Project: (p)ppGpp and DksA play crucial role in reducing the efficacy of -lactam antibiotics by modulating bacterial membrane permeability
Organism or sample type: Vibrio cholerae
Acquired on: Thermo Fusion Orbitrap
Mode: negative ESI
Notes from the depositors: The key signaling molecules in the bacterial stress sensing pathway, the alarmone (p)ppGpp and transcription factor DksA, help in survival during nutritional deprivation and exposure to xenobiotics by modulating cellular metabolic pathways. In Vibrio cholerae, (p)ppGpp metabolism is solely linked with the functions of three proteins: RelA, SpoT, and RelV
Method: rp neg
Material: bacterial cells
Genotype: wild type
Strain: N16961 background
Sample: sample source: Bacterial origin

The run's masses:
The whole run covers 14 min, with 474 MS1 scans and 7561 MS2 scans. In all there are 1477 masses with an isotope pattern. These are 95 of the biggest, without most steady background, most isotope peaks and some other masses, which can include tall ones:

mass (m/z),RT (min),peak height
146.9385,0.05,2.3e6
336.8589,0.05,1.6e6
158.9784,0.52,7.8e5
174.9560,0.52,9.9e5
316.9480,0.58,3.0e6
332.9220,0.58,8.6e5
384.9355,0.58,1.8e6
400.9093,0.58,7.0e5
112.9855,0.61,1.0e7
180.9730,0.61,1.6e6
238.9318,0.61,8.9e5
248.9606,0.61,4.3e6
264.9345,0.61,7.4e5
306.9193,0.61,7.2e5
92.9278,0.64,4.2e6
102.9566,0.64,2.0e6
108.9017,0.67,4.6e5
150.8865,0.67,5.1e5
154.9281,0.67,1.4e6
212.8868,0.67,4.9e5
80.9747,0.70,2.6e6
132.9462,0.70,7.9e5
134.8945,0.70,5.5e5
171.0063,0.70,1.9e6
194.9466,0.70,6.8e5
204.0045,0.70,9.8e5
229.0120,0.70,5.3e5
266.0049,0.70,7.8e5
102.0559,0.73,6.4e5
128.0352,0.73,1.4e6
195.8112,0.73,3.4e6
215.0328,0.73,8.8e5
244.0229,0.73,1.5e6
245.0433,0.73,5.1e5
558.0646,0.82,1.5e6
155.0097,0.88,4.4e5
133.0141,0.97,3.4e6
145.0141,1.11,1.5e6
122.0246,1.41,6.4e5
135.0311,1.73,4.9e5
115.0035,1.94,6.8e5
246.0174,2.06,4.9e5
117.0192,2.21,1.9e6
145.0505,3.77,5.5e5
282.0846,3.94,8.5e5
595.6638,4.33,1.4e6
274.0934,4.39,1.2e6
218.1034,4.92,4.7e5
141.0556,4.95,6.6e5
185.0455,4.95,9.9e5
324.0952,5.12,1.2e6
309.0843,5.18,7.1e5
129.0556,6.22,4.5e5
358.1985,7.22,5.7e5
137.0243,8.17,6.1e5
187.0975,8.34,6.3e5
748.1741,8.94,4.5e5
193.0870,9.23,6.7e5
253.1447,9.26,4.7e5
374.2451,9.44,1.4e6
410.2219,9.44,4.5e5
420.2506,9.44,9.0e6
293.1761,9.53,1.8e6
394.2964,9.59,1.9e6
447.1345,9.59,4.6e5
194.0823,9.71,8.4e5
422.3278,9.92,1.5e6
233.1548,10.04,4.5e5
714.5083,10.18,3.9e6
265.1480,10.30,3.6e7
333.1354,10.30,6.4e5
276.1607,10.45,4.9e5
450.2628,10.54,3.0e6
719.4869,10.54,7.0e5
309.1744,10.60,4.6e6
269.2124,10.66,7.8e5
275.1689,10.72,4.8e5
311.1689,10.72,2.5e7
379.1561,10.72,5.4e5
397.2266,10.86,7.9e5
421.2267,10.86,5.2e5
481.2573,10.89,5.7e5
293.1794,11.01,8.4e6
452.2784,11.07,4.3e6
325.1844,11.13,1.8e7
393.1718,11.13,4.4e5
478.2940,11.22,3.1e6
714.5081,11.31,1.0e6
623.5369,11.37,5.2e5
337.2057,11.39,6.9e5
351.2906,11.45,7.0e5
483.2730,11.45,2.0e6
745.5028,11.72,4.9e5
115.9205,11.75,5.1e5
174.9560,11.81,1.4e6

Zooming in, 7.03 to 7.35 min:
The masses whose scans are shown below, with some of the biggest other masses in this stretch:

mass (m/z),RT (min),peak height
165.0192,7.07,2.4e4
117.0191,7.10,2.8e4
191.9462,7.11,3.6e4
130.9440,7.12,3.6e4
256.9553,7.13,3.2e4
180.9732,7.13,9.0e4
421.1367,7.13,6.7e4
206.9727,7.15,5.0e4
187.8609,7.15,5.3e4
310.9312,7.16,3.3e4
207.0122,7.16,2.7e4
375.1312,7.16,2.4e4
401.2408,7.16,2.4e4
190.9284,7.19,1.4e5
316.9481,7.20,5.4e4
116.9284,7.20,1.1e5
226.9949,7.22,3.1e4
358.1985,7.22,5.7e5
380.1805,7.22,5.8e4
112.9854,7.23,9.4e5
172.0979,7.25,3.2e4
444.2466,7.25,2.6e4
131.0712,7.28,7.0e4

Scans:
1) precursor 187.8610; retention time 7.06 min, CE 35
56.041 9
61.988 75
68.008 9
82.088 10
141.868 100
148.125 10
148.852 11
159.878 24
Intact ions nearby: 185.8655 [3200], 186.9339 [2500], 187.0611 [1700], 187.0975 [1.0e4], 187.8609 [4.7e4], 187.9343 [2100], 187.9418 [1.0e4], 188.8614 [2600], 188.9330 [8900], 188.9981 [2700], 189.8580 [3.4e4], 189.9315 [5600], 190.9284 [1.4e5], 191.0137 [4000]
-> Reads as inorganic or metal-containing ion. This scan alone may not settle the call.

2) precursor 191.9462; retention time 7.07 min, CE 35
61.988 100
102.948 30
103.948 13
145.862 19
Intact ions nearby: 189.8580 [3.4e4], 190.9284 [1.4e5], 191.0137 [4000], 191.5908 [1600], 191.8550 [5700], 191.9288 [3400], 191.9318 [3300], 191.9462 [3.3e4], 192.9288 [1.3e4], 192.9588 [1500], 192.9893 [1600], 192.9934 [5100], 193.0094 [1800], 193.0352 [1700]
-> Reads as inorganic or metal-containing ion.

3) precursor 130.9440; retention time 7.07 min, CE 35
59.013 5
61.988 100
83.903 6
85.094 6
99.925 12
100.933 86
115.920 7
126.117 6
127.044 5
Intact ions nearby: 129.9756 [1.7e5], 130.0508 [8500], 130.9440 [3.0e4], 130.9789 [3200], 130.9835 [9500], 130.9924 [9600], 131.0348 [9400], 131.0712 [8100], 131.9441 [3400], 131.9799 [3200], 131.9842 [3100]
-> Reads as inorganic or metal-containing ion. The spectrum may be mixed.

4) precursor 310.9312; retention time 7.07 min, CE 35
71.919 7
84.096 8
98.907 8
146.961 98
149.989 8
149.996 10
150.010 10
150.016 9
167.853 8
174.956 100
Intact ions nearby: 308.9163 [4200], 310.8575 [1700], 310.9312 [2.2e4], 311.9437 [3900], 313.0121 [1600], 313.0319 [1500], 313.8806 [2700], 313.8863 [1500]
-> Reads as inorganic or metal-containing ion.

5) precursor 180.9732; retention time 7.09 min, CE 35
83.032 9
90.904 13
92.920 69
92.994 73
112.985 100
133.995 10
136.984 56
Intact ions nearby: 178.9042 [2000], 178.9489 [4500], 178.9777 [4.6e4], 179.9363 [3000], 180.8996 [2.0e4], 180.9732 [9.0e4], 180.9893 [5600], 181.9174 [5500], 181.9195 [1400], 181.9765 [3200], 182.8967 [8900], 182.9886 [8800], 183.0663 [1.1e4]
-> [M-H+HCOONa]- of C2HF3O2, probably Trifluoroacetic acid, O=C(O)C(F)(F)F. Another ion of the same compound would help confirm this.
Peak formulas, by exact mass: 112.985 = C2F3O2- (CHNaO2 lost) | 136.984 = C2HF3NaO2- (CO2 lost)

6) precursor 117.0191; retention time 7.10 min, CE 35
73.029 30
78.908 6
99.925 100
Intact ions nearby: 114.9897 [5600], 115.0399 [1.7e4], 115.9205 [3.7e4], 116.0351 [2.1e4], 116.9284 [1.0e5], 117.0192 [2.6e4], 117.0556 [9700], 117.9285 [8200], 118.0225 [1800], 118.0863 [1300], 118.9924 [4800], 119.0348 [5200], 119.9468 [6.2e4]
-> Ion formula probably C4H5O4-. This scan alone may not settle the call. The spectrum may be mixed.

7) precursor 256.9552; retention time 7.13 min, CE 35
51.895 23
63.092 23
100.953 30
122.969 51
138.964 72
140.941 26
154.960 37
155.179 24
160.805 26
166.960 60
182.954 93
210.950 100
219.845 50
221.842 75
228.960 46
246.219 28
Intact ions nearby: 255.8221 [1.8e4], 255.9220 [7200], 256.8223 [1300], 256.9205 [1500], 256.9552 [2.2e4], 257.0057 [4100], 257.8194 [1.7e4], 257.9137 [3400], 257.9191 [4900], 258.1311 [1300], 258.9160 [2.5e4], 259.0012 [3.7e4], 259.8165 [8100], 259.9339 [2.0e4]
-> Reads as inorganic or metal-containing ion.

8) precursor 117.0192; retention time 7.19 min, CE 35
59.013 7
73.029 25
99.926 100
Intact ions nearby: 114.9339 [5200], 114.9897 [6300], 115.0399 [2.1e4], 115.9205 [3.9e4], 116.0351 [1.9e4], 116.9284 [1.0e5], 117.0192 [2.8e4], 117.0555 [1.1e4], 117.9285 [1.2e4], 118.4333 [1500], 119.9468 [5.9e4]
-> The ion is C4H5O4-. The spectrum may be mixed.

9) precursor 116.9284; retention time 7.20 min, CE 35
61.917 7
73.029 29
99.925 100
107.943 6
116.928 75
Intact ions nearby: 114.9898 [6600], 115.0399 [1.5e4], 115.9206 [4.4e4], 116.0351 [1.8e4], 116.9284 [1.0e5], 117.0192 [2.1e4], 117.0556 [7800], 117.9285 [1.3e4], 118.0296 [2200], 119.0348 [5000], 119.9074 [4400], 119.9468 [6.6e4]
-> Reads as inorganic or metal-containing ion.

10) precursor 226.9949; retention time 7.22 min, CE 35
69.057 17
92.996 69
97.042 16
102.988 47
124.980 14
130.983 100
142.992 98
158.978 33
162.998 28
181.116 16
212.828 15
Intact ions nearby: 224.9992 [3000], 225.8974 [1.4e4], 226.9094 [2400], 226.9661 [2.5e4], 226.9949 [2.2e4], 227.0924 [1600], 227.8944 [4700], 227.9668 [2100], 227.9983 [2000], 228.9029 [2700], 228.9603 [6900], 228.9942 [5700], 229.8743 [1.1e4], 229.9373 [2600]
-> Ion formula probably C5H2F7O2-. This spectrum alone may not be enough to confirm it. Some main peaks are unassigned, so the spectrum may be mixed. The spectrum may be mixed.

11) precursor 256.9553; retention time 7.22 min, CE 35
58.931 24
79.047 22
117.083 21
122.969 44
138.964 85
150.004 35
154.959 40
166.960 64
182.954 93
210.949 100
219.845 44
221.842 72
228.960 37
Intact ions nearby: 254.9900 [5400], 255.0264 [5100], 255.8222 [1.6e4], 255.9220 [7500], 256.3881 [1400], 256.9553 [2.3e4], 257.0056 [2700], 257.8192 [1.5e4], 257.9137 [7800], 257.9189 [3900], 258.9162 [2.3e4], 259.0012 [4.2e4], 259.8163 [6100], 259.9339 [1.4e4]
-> Reads as inorganic or metal-containing ion.

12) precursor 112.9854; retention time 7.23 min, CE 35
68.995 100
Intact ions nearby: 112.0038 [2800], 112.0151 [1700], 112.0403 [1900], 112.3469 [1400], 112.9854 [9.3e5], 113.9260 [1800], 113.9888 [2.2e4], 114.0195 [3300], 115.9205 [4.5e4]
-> [M-H]- of C2HF3O2; best candidate, uncertain: Trifluoroacetic acid, O=C(O)C(F)(F)F.
Peak formulas, by exact mass: 68.995 = CF3- (CO2 lost)
Candidates for C2HF3O2 [M-H]-, with the chance of each: Trifluoroacetic acid, O=C(O)C(F)(F)F, p=0.51 | something else, p=0.49

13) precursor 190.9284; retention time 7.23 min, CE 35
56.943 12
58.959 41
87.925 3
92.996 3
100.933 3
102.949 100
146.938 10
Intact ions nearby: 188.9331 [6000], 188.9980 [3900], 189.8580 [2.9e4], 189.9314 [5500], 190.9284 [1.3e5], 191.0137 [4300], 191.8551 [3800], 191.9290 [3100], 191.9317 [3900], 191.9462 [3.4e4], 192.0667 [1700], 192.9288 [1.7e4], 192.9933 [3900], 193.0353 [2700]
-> Reads as inorganic or metal-containing ion.

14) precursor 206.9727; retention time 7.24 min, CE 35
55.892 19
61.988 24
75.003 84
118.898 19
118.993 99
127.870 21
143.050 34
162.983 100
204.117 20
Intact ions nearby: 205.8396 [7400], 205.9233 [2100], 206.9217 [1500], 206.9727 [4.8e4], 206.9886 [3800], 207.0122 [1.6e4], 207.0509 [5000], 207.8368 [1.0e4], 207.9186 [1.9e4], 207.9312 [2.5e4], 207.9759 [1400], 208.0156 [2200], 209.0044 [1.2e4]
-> Reads as inorganic or metal-containing ion. This scan alone may not settle the call.

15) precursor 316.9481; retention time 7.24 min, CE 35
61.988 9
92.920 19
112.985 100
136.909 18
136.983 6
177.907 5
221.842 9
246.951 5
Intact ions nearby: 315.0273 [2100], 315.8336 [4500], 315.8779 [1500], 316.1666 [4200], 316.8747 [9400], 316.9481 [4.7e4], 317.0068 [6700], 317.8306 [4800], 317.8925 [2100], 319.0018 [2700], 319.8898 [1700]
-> Reads as inorganic or metal-containing ion.

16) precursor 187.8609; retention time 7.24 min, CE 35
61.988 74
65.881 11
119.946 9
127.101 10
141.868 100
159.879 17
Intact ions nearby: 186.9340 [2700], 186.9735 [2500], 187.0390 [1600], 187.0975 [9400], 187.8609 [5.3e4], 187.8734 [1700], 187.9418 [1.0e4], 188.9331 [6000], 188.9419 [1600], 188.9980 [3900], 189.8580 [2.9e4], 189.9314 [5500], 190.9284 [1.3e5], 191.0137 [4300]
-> Reads as inorganic or metal-containing ion. This scan alone may not settle the call.

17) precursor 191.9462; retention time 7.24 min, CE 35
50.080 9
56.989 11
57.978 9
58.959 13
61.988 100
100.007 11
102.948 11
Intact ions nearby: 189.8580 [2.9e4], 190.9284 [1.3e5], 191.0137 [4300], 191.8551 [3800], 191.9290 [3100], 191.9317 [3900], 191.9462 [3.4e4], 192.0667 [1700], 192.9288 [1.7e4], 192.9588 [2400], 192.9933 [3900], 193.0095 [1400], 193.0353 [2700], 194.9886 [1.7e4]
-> Reads as inorganic or metal-containing ion. This scan alone may not settle the call.

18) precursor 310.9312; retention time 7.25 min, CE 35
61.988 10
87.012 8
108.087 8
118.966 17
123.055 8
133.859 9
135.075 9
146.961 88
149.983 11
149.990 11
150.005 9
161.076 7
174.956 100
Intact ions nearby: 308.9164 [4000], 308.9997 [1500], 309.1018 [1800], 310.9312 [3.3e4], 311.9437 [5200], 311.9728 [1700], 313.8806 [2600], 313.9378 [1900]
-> Reads as inorganic or metal-containing ion.

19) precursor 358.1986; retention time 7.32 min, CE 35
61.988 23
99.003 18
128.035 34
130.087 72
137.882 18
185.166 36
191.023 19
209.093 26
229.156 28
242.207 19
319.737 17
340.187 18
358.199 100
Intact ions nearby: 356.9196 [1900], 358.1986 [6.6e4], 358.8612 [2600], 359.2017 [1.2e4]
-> The ion is C16H28N3O6-.
Peak formulas, by exact mass: 128.035 = C5H6NO3- | 130.087 = C6H12NO2- | 185.166 = C10H21N2O- | 191.023 = C9H5NO4-• | 209.093 = C10H13N2O3- | 229.156 = C11H21N2O3- | 340.187 = C16H26N3O5- (H2O lost) | 358.199 = C16H28N3O6- (precursor)

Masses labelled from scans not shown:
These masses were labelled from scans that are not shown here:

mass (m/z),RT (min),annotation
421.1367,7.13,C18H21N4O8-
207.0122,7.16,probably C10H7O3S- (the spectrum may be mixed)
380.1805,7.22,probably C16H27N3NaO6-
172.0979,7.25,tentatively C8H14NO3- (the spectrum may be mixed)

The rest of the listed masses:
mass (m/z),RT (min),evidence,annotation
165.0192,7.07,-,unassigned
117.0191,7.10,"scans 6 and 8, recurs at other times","tentatively C4H5O4- (the spectrum may be mixed) (perhaps background, or a peak's tail)"
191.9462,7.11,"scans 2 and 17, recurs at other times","probably an inorganic or metal-containing ion (perhaps background, or a peak's tail)"
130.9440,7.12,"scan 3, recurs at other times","probably an inorganic or metal-containing ion (perhaps background, or a peak's tail)"
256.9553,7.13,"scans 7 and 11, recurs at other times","probably an inorganic or metal-containing ion (perhaps background, or a peak's tail)"
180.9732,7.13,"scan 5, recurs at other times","likely Trifluoroacetic acid, C2HF3O2 [M-H+HCOONa]-, usually a lab contaminant (perhaps background, or a peak's tail)"
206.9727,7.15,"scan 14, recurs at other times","probably an inorganic or metal-containing ion (perhaps background, or a peak's tail)"
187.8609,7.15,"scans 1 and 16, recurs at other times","probably an inorganic or metal-containing ion (perhaps background, or a peak's tail)"
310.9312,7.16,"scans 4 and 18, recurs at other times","probably an inorganic or metal-containing ion (perhaps background, or a peak's tail)"
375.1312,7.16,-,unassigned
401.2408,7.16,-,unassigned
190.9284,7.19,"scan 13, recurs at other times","probably an inorganic or metal-containing ion (perhaps background, or a peak's tail)"
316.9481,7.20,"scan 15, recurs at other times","probably an inorganic or metal-containing ion (perhaps background, or a peak's tail)"
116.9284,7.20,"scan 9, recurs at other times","probably an inorganic or metal-containing ion (perhaps background, or a peak's tail)"
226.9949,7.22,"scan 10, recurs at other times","tentatively C5H2F7O2- (the spectrum may be mixed) (perhaps background, or a peak's tail)"
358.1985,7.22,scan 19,C16H28N3O6-
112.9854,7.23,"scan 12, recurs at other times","tentatively Trifluoroacetic acid, C2HF3O2 [M-H]-, usually a lab contaminant (perhaps background, or a peak's tail)"
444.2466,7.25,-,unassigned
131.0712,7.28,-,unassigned